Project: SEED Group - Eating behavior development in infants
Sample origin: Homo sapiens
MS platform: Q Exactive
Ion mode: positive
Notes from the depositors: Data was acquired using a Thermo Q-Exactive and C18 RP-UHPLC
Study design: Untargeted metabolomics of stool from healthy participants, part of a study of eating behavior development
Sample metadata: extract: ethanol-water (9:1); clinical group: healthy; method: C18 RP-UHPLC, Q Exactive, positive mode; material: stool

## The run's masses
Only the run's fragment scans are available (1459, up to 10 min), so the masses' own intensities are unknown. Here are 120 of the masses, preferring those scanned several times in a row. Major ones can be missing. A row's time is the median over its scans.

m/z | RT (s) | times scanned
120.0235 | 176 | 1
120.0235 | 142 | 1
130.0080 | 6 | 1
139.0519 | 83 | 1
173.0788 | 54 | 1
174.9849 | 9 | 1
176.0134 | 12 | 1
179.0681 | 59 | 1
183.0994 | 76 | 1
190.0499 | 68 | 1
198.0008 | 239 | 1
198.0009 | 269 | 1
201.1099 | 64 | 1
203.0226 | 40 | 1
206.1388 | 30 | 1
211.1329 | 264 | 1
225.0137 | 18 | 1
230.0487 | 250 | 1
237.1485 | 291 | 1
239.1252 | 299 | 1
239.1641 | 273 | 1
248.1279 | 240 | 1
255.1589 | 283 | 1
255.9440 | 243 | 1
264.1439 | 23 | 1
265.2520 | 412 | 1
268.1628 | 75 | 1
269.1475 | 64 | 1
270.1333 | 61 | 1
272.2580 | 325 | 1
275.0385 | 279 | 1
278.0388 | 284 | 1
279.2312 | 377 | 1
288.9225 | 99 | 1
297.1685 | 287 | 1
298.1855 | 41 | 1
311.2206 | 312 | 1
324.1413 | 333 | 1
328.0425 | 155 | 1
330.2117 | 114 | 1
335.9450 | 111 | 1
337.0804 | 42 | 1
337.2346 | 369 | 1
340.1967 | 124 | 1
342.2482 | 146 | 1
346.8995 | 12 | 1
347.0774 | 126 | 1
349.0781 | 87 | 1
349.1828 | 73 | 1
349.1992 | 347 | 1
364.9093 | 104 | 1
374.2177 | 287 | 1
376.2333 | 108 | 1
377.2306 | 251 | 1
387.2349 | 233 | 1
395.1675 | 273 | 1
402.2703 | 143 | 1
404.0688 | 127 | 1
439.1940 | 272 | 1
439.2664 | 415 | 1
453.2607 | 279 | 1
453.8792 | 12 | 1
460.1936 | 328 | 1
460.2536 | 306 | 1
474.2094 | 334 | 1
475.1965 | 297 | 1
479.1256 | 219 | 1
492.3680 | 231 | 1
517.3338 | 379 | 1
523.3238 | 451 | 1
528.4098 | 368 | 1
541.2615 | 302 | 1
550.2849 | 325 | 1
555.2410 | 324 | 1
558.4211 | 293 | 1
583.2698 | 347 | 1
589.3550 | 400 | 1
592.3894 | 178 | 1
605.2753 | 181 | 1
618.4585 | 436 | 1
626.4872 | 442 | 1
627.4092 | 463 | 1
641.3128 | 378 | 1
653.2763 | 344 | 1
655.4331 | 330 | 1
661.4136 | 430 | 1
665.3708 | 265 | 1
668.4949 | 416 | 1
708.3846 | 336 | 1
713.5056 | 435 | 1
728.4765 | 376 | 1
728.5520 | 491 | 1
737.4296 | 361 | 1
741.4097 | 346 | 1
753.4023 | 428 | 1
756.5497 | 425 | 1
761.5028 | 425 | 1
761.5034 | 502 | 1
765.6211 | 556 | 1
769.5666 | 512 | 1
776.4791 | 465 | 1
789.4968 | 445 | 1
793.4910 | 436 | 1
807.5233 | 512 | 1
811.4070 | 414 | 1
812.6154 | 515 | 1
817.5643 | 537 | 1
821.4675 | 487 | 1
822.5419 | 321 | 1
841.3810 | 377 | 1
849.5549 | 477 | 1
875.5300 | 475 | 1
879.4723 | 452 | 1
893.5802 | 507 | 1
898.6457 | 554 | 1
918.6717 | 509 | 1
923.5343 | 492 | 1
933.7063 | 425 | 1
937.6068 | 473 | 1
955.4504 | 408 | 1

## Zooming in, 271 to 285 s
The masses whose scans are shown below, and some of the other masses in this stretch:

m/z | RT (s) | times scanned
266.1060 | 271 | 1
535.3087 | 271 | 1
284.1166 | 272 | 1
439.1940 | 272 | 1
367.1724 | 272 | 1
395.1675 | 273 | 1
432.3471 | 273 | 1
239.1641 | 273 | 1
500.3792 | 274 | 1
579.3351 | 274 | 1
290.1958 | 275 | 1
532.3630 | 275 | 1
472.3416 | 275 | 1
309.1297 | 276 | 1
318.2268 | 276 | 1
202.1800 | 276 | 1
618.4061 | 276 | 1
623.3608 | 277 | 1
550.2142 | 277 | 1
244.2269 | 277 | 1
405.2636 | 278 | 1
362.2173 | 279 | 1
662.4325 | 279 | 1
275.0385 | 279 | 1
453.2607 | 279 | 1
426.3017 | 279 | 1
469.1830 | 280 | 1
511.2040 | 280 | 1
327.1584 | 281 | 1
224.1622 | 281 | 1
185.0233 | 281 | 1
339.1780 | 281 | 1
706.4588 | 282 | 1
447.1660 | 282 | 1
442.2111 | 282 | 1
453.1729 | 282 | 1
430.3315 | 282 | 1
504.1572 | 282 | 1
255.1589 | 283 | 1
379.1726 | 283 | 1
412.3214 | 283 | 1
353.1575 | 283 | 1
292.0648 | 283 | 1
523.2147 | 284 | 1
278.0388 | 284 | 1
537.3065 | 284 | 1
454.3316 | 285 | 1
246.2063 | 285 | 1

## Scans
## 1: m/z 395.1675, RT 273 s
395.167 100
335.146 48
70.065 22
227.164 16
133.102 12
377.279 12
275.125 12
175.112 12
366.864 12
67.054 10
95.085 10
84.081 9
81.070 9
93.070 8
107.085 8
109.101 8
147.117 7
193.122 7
Mass differences fit C2H4O2 to 335.146. Fragments with one fitting formula: 147.117 C11H15+, 109.101 C8H13+, 107.085 C8H11+, 95.085 C7H11+, 93.070 C7H9+, 84.081 C5H10N+, 81.070 C6H9+, 70.065 C4H8N+, 67.054 C5H7+. Often a marker: 84.081 (lysine or pipecolate immonium), 70.065 (proline immonium); isomers are possible. No formula scored well. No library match.

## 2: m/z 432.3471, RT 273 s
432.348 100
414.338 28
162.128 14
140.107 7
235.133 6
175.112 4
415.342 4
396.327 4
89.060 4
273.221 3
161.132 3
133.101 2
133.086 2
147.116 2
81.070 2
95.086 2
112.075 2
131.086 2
Likely formula C27H45NO3 ([M+H]+, ion C27H46NO3+). Likely class: Steroids and steroid derivatives.
Assigned peaks: 432.348: precursor; 414.338: C27H44NO2+ (H2O lost); 396.327: C27H42NO+ (2 H2O lost); 273.221: C19H29O+ (C8H17NO2 lost); 235.133: C14H19O3+ (C13H27N lost); 175.112: C12H15O+; 162.128: C11H16N+; 161.132: C12H17+; 147.116: C11H15+; 140.107: C8H14NO+; 131.086: C10H11+; 112.075: C6H10NO+; 95.086: C7H11+; 81.070: C6H9+

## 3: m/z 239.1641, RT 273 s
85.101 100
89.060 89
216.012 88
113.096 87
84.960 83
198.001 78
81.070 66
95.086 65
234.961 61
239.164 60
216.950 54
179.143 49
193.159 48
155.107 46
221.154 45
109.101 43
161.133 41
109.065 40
Likely formula C14H22O3 ([M+H]+, ion C14H23O3+).
Assigned peaks: 239.164: precursor; 221.154: C14H21O2+ (H2O lost); 193.159: C13H21O+ (CH2O2 lost); 179.143: C12H19O+ (C2H4O2 lost); 161.133: C12H17+ (C2H6O3 lost); 155.107: C9H15O2+ (C5H8O lost); 113.096: C7H13O+ (C7H10O2 lost); 109.101: C8H13+ (C6H10O3 lost); 109.065: C7H9O+ (C7H14O2 lost); 95.086: C7H11+ (C7H12O3 lost); 85.101: C6H13+ (C8H10O3 lost); 81.070: C6H9+ (C8H14O3 lost)

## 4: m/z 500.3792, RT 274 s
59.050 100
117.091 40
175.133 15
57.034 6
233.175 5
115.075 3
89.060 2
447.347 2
[M+NH4]+ of C24H50O9, probably PPG (8), CC(O)COC(C)COC(C)COC(C)COC(C)COC(C)COC(C)COC(C)CO. Likely class: Organooxygen compounds.
Assigned peaks: 233.175: C12H25O4+; 175.133: C9H19O3+; 117.091: C6H13O2+; 59.050: C3H7O+; 57.034: C3H5O+
Possible structures for C24H50O9 [M+NH4]+ (probability): PPG (8), CC(O)COC(C)COC(C)COC(C)COC(C)COC(C)COC(C)COC(C)CO: 72%; CC(O)COC(C)COC(C)COC(C)COCC(C)OCC(C)OCC(C)OCC(C)O: 6%; other: 22%

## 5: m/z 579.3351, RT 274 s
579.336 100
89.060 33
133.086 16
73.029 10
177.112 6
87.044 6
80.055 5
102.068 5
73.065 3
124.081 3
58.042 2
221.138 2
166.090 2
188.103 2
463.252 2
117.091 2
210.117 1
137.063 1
Tentatively CCCCCC(=O)OCCOCCOCCOCCOCCOCCOCCOCCOCCOCCO (C26H52O12, [M+Na]+). Likely class: Fatty Acyls. This ion alone may not settle the call.
Assigned peaks: 579.336: precursor; 463.252: C20H40NaO10+ (C6H12O2 lost); 221.138: C10H21O5+; 177.112: C8H17O4+; 117.091: C6H13O2+; 89.060: C4H9O2+; 87.044: C4H7O2+; 73.065: C4H9O+; 73.029: C3H5O2+

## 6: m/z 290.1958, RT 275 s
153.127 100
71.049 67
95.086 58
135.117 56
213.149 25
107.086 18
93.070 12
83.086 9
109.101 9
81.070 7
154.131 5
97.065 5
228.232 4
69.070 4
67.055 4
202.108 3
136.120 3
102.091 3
Likely formula C14H24O5 ([M+NH4]+, ion C14H28NO5+).
Assigned peaks: 213.149: C12H21O3+ (C2H7NO2 lost); 153.127: C10H17O+ (C4H11NO4 lost); 135.117: C10H15+; 109.101: C8H13+ (C6H15NO5 lost); 107.086: C8H11+; 97.065: C6H9O+ (C8H19NO4 lost); 95.086: C7H11+ (C7H17NO5 lost); 93.070: C7H9+; 83.086: C6H11+; 81.070: C6H9+; 71.049: C4H7O+

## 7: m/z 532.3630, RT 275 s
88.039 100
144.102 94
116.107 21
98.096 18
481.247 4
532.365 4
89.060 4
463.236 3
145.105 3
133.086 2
Formula candidates: C31H50NO6+ 0.85. If C31H50NO6+: assigned ions: 144.102 C7H14NO2+, 116.107 C6H14NO+, 98.096 C6H12N+, 88.039 C3H6NO2+. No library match.

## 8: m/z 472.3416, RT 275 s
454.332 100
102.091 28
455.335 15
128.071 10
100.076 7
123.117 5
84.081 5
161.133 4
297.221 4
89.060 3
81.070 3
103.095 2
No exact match. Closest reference: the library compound, CC(CC(=O)OC1CCNCC1)C1CCC2C3C(O)CC4CC(=O)CCC4(C)C3CCC12C ([M+H]+ 460.3421), shifted by +12.0000 (+C). Formula C29H45NO4, [M+H]+. The scaffold is a hypothesis.
Assigned peaks: 454.332: C29H44NO3+ (H2O lost); 297.221: C21H29O+ (C8H17NO3 lost); 161.133: C12H17+; 128.071: C6H10NO2+; 102.091: C5H12NO+; 84.081: C5H10N+; 81.070: C6H9+

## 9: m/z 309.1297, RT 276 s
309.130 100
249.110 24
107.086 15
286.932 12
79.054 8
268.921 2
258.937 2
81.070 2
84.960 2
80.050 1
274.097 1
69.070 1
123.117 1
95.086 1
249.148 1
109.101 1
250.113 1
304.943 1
Tentative composition C14H22NaO6+.
Assigned peaks: 309.130: precursor; 249.110: C12H18NaO4+ (C2H4O2 lost); 123.117: C9H15+ (C5H7NaO6 lost); 109.101: C8H13+; 107.086: C8H11+; 95.086: C7H11+; 81.070: C6H9+; 79.054: C6H7+; 69.070: C5H9+

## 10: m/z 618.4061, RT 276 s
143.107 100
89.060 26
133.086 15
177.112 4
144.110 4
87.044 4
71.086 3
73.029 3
[M+NH4]+ of C28H56O13, probably CCCCCC(=O)OCCOCCOCCOCCOCCOCCOCCOCCOCCOCCOCCO.
Assigned peaks: 177.112: C8H17O4+; 143.107: C8H15O2+; 89.060: C4H9O2+
Possible structures for C28H56O13 [M+NH4]+ (probability): CCCCCC(=O)OCCOCCOCCOCCOCCOCCOCCOCCOCCOCCOCCO: 72%; CCC(C)(C)C(=O)OCCOCCOCCOCCOCCOCCOCCOCCOCCOCCOCCO: 3%; other: 25%

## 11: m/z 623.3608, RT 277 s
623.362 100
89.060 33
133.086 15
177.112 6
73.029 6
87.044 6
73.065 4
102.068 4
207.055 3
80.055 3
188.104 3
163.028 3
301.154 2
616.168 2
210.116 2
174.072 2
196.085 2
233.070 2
Appears at about the same time as scan 10, and the two masses fit one molecule, C28H56O13, as [M+NH4]+ there and [M+Na]+ here. Tentatively CCCCCC(=O)OCCOCCOCCOCCOCCOCCOCCOCCOCCOCCOCCO (C28H56O13, [M+Na]+). This ion alone may not settle the call.
Assigned peaks: 623.362: precursor; 177.112: C8H17O4+; 89.060: C4H9O2+; 87.044: C4H7O2+; 73.065: C4H9O+; 73.029: C3H5O2+

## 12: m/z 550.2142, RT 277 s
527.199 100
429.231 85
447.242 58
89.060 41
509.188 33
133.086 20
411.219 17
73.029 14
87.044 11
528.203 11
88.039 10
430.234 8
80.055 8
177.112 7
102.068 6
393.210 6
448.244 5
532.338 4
Fragments with one fitting formula: 89.060 C4H9O2+, 88.039 C3H6NO2+, 87.044 C4H7O2+, 73.029 C3H5O2+. Often a marker: 89.060 (polyethylene glycol unit); isomers are possible. No formula scored well. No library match.

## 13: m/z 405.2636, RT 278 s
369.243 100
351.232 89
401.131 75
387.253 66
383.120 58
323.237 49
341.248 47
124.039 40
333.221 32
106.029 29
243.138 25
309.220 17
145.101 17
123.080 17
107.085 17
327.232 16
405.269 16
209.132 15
Likely formula C24H36O5 ([M+H]+, ion C24H37O5+). Likely class: Steroids and steroid derivatives.
Assigned peaks: 387.253: C24H35O4+ (H2O lost); 369.243: C24H33O3+ (2 H2O lost); 351.232: C24H31O2+ (3 H2O lost); 341.248: C23H33O2+ (CH2O2 + H2O lost); 333.221: C24H29O+; 327.232: C22H31O2+ (C2H6O3 lost); 323.237: C23H31O+; 309.220: C22H29O+; 243.138: C16H19O2+ (C8H18O3 lost); 209.132: C16H17+; 145.101: C11H13+; 123.080: C8H11O+; 107.085: C8H11+
Possible structures for C24H36O5 [M+H]+ (probability): 3alpha-Hydroxy-11,12-dioxo-5beta-cholan-24-oic Acid, CC(CCC(=O)O)C1CCC2C3CCC4CC(O)CCC4(C)C3C(=O)C(=O)C12C: 8%; 7beta-hydroxy-3,12-dioxo-5beta-cholan-24-oate, CC(CCC(=O)O)C1CCC2C3C(O)CC4CC(=O)CCC4(C)C3CC(=O)C12C: 4%; 3alpha-Hydroxy-1,7-dioxo-5beta-cholan-24-oic Acid, CC(CCC(=O)O)C1CCC2C3C(=O)CC4CC(O)CC(=O)C4(C)C3CCC12C: 4%; other: 84%

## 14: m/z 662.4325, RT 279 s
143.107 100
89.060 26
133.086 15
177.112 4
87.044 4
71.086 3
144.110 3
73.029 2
[M+NH4]+ of C30H60O14, probably CCCCCC(=O)OCCOCCOCCOCCOCCOCCOCCOCCOCCOCCOCCOCCO. Likely class: Fatty Acyls.
Assigned peaks: 177.112: C8H17O4+; 143.107: C8H15O2+; 89.060: C4H9O2+; 87.044: C4H7O2+
Possible structures for C30H60O14 [M+NH4]+ (probability): CCCCCC(=O)OCCOCCOCCOCCOCCOCCOCCOCCOCCOCCOCCOCCO: 74%; other: 26%

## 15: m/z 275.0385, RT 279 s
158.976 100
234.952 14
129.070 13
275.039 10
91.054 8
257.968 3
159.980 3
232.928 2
Tentative composition C16H13Cl2+.
Assigned peaks: 275.039: precursor; 158.976: C7H5Cl2+ (C9H8 lost); 129.070: C10H9+ (C6H4Cl2 lost); 91.054: C7H7+ (C9H6Cl2 lost)

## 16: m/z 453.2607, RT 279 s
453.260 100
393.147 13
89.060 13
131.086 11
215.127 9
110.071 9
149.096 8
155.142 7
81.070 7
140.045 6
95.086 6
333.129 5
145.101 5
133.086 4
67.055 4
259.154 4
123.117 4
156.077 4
Likely formula C26H38O5 ([M+Na]+, ion C26H38NaO5+). This ion alone may not settle the call.
Assigned peaks: 453.260: precursor; 259.154: C13H23O5+ (C13H15Na lost); 215.127: C11H19O4+; 155.142: C10H19O+; 149.096: C10H13O+; 145.101: C11H13+; 131.086: C10H11+; 123.117: C9H15+; 95.086: C7H11+; 81.070: C6H9+; 67.055: C5H7+

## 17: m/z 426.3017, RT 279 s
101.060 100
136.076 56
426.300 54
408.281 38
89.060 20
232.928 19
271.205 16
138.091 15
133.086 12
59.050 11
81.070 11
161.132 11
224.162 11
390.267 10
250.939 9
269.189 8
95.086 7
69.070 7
Likely formula C27H39NO3 ([M+H]+, ion C27H40NO3+). A better scan would help confirm this.
Assigned peaks: 426.300: precursor; 271.205: C19H27O+ (C8H13NO2 lost); 269.189: C19H25O+ (C8H15NO2 lost); 161.132: C12H17+; 138.091: C8H12NO+; 136.076: C8H10NO+; 101.060: C5H9O2+; 95.086: C7H11+; 81.070: C6H9+; 69.070: C5H9+; 59.050: C3H7O+
Possible structures for C27H39NO3 [M+H]+ (probability): Cc1cnc(C(C)C2CCC3C4CC(=O)C5CC(O)CCC5(C)C4CCC23C)c(O)c1: 11%; Cc1cnc(C(C)C2C(O)CC3C4CC=C5CC(O)CCC5(C)C4CCC32C)c(O)c1 (in silico): 3%; other: 86%

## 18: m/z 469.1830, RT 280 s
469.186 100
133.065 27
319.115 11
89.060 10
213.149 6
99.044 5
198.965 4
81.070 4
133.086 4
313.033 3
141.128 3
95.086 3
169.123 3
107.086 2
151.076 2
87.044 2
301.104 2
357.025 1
Tentative composition C24H30NaO8+.
Assigned peaks: 469.186: precursor; 319.115: C15H20NaO6+ (C9H10O2 lost); 313.033: C14H10NaO7+ (C10H20O lost); 301.104: C15H18NaO5+ (C9H12O3 lost); 213.149: C12H21O3+; 169.123: C10H17O2+; 151.076: C9H11O2+; 141.128: C9H17O+; 133.065: C9H9O+; 107.086: C8H11+; 99.044: C5H7O2+; 95.086: C7H11+; 89.060: C4H9O2+; 87.044: C4H7O2+; 81.070: C6H9+

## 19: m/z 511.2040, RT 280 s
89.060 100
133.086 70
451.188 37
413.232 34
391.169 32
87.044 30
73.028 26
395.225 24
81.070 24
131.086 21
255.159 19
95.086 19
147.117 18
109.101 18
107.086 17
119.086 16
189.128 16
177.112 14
Fragments with one fitting formula: 147.117 C11H15+, 131.086 C10H11+, 119.086 C9H11+, 109.101 C8H13+, 107.086 C8H11+, 95.086 C7H11+, 89.060 C4H9O2+, 87.044 C4H7O2+, 81.070 C6H9+, 73.028 C3H5O2+. Often a marker: 89.060 (polyethylene glycol unit); isomers are possible. No formula scored well. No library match.

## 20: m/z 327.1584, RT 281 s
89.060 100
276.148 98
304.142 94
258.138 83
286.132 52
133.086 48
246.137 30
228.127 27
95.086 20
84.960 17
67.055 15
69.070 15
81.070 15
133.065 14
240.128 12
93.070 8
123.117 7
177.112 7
Tentative composition C20H23O4+. The call may need more than this one scan.

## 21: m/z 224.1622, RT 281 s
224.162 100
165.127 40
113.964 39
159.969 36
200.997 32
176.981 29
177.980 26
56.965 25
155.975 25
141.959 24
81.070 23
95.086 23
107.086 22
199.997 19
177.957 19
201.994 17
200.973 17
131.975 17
No formula scored well. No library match.

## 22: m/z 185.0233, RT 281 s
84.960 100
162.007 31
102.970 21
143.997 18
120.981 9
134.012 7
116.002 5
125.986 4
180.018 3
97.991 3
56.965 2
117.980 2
Likely calcium adduct ion: CaC5H9N2O3+.

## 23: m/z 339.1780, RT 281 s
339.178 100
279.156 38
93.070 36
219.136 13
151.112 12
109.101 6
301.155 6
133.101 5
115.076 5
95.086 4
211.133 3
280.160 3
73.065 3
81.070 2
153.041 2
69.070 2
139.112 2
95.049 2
Likely formula C16H28O6 ([M+Na]+, ion C16H28NaO6+).
Assigned peaks: 339.178: precursor; 279.156: C14H24NaO4+ (C2H4O2 lost); 219.136: C12H20NaO2+ (C4H8O4 lost); 211.133: C12H19O3+ (C4H9NaO3 lost); 151.112: C10H15O+ (C6H13NaO5 lost); 139.112: C9H15O+; 115.076: C6H11O2+; 109.101: C8H13+; 95.086: C7H11+; 95.049: C6H7O+; 93.070: C7H9+; 81.070: C6H9+; 73.065: C4H9O+; 69.070: C5H9+

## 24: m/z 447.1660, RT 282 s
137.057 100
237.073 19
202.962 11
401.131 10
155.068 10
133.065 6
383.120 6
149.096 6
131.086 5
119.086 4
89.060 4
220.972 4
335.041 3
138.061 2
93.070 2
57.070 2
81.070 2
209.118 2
Likely formula C18H32O9S ([M+Na]+, ion C18H32NaO9S+). This ion alone may not settle the call.
Assigned peaks: 202.962: C4H4NaO6S+; 155.068: C6H12NaO3+; 149.096: C10H13O+; 137.057: C6H10NaO2+; 133.065: C9H9O+; 131.086: C10H11+; 119.086: C9H11+

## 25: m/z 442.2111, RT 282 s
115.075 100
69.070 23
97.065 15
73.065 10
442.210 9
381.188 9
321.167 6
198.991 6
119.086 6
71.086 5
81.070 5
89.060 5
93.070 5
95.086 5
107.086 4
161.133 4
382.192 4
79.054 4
Appears at about the same time as scan 24, and together they fit one molecule, C18H32O9S, as [M+Na]+ there and [M+NH4]+ here. The ion is then C18H36NO9S+.
Assigned peaks: 442.210: precursor; 198.991: C4H7O7S+; 161.133: C12H17+; 119.086: C9H11+; 115.075: C6H11O2+; 107.086: C8H11+; 97.065: C6H9O+; 95.086: C7H11+; 93.070: C7H9+; 89.060: C4H9O2+; 81.070: C6H9+; 79.054: C6H7+; 73.065: C4H9O+; 71.086: C5H11+; 69.070: C5H9+

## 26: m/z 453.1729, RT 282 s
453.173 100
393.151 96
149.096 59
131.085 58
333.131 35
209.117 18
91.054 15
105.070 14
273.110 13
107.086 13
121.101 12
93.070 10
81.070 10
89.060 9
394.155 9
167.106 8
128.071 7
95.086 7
Likely formula C20H30O10 ([M+Na]+, ion C20H30NaO10+). Likely class: Carboxylic acids and derivatives.
Assigned peaks: 453.173: precursor; 393.151: C18H26NaO8+ (C2H4O2 lost); 333.131: C16H22NaO6+ (C4H8O4 lost); 273.110: C14H18NaO4+ (C6H12O6 lost); 209.117: C12H17O3+; 167.106: C10H15O2+; 149.096: C10H13O+; 131.085: C10H11+; 121.101: C9H13+; 107.086: C8H11+; 105.070: C8H9+; 95.086: C7H11+; 93.070: C7H9+; 91.054: C7H7+; 89.060: C4H9O2+; 81.070: C6H9+
Possible structures for C20H30O10 [M+Na]+ (probability): CC(=O)OC(C)CC(CC(CC1CC(OC(C)=O)CC(=O)O1)OC(C)=O)OC(C)=O: 24%; CC(=O)OCC1C(COC(C)=O)C(COC(C)=O)C(COC(C)=O)C1COC(C)=O: 8%; other: 68%

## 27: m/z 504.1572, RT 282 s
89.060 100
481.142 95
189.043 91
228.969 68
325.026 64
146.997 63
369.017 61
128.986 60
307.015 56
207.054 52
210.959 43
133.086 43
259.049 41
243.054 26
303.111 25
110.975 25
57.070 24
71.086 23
Likely calcium adduct ion: CaC18H32N4O8S+.

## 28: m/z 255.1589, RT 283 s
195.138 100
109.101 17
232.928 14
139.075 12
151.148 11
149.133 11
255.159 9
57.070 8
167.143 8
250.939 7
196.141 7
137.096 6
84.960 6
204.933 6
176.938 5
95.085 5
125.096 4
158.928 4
Likely formula C14H22O4 ([M+H]+, ion C14H23O4+).
Assigned peaks: 255.159: precursor; 195.138: C12H19O2+ (C2H4O2 lost); 167.143: C11H19O+ (C3H4O3 lost); 151.148: C11H19+ (C3H4O4 lost); 149.133: C11H17+ (C3H6O4 lost); 139.075: C8H11O2+ (C6H12O2 lost); 137.096: C9H13O+ (C5H10O3 lost); 125.096: C8H13O+ (C6H10O3 lost); 109.101: C8H13+ (C6H10O4 lost); 95.085: C7H11+ (C7H12O4 lost); 57.070: C4H9+ (C10H14O4 lost)

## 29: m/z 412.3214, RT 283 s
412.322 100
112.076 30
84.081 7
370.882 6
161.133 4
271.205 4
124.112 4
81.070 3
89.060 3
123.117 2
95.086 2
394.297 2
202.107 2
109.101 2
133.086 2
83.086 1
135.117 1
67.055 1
Composition C27H42NO2+; not identified further.
Assigned peaks: 412.322: precursor; 271.205: C19H27O+ (C8H15NO lost); 161.133: C12H17+; 135.117: C10H15+; 124.112: C8H14N+; 123.117: C9H15+; 112.076: C6H10NO+; 109.101: C8H13+; 95.086: C7H11+; 84.081: C5H10N+; 83.086: C6H11+; 81.070: C6H9+; 67.055: C5H7+

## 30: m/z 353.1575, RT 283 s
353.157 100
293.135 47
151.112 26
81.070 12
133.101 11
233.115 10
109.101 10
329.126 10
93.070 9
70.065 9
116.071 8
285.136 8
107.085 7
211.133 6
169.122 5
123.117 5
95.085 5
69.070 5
Mass differences fit C2H4O2 to 293.135. Fragments with one fitting formula: 123.117 C9H15+, 116.071 C5H10NO2+, 109.101 C8H13+, 107.085 C8H11+, 95.085 C7H11+, 93.070 C7H9+, 81.070 C6H9+, 70.065 C4H8N+, 69.070 C5H9+. Often a marker: 70.065 (proline immonium); isomers are possible. No formula scored well. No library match.

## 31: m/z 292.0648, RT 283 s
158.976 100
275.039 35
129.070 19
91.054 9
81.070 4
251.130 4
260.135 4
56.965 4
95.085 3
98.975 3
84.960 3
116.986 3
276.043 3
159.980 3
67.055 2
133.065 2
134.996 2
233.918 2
Composition C16H16Cl2N+; not identified further.
Assigned peaks: 275.039: C16H13Cl2+ (NH3 lost); 158.976: C7H5Cl2+ (C9H11N lost); 129.070: C10H9+ (C6H7Cl2N lost); 91.054: C7H7+; 81.070: C6H9+

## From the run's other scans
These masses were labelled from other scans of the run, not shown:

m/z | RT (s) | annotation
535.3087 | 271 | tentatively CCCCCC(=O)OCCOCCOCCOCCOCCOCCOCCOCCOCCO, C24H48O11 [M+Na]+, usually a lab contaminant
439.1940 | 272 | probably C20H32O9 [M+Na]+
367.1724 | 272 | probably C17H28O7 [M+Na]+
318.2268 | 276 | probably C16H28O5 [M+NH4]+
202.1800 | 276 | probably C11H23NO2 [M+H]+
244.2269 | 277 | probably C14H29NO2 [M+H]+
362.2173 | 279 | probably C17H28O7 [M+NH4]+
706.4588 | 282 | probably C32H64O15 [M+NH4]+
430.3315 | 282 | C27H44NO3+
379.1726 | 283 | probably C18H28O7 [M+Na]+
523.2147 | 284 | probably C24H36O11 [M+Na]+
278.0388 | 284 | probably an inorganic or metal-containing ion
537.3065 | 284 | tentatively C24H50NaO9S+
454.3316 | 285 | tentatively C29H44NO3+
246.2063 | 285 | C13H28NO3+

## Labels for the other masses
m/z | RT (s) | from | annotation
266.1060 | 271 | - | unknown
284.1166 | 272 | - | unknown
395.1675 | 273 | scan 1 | unknown
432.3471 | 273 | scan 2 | probably C27H45NO3 [M+H]+
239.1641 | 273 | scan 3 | probably C14H22O3 [M+H]+
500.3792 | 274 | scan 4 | likely PPG (8), C24H50O9 [M+NH4]+, usually a lab contaminant
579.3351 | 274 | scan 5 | tentatively CCCCCC(=O)OCCOCCOCCOCCOCCOCCOCCOCCOCCOCCO, C26H52O12 [M+Na]+, usually a lab contaminant
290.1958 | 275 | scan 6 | probably C14H24O5 [M+NH4]+
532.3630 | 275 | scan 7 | unknown
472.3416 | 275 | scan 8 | probably C29H45NO4 [M+H]+
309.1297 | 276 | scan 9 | tentatively C14H22NaO6+
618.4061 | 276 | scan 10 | likely CCCCCC(=O)OCCOCCOCCOCCOCCOCCOCCOCCOCCOCCOCCO, C28H56O13 [M+NH4]+, usually a lab contaminant
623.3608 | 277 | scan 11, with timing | probably [M+Na]+ of the molecule that gives 618.4061 (likely CCCCCC(=O)OCCOCCOCCOCCOCCOCCOCCOCCOCCOCCOCCO), usually a lab contaminant
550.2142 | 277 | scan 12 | unknown
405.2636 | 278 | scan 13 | probably C24H36O5 [M+H]+
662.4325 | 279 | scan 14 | likely CCCCCC(=O)OCCOCCOCCOCCOCCOCCOCCOCCOCCOCCOCCOCCO, C30H60O14 [M+NH4]+, usually a lab contaminant
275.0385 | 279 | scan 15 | tentatively C16H13Cl2+
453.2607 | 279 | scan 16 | probably C26H38O5 [M+Na]+
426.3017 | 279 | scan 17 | probably C27H39NO3 [M+H]+
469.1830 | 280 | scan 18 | tentatively C24H30NaO8+
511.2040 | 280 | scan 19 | unknown
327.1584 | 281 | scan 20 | tentatively C20H23O4+
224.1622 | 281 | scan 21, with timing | probably [M+Na]+ of the molecule that gives 202.1800 (C11H23NO2)
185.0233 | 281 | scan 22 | probably a calcium adduct ion
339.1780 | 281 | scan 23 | probably C16H28O6 [M+Na]+
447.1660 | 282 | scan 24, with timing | probably [M+Na]+ of the molecule that gives 442.2111 (C18H32O9S)
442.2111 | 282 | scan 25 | probably C18H32O9S [M+NH4]+
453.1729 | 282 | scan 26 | probably C20H30O10 [M+Na]+
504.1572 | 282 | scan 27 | probably a calcium adduct ion
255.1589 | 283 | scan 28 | probably C14H22O4 [M+H]+
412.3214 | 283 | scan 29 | C27H42NO2+
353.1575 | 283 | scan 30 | unknown
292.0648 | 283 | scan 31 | C16H16Cl2N+

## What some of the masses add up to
- At 276 s, 2 masses probably come from one molecule, C11H23NO2: 202.1800 [M+H]+ and 224.1622 [M+Na]+.
- At 276 s, 2 masses probably come from one molecule, likely CCCCCC(=O)OCCOCCOCCOCCOCCOCCOCCOCCOCCOCCOCCO (C28H56O13), usually a lab contaminant: 618.4061 [M+NH4]+ and 623.3608 [M+Na]+.
- At 282 s, 2 masses probably come from one molecule, C18H32O9S: 442.2111 [M+NH4]+ and 447.1660 [M+Na]+.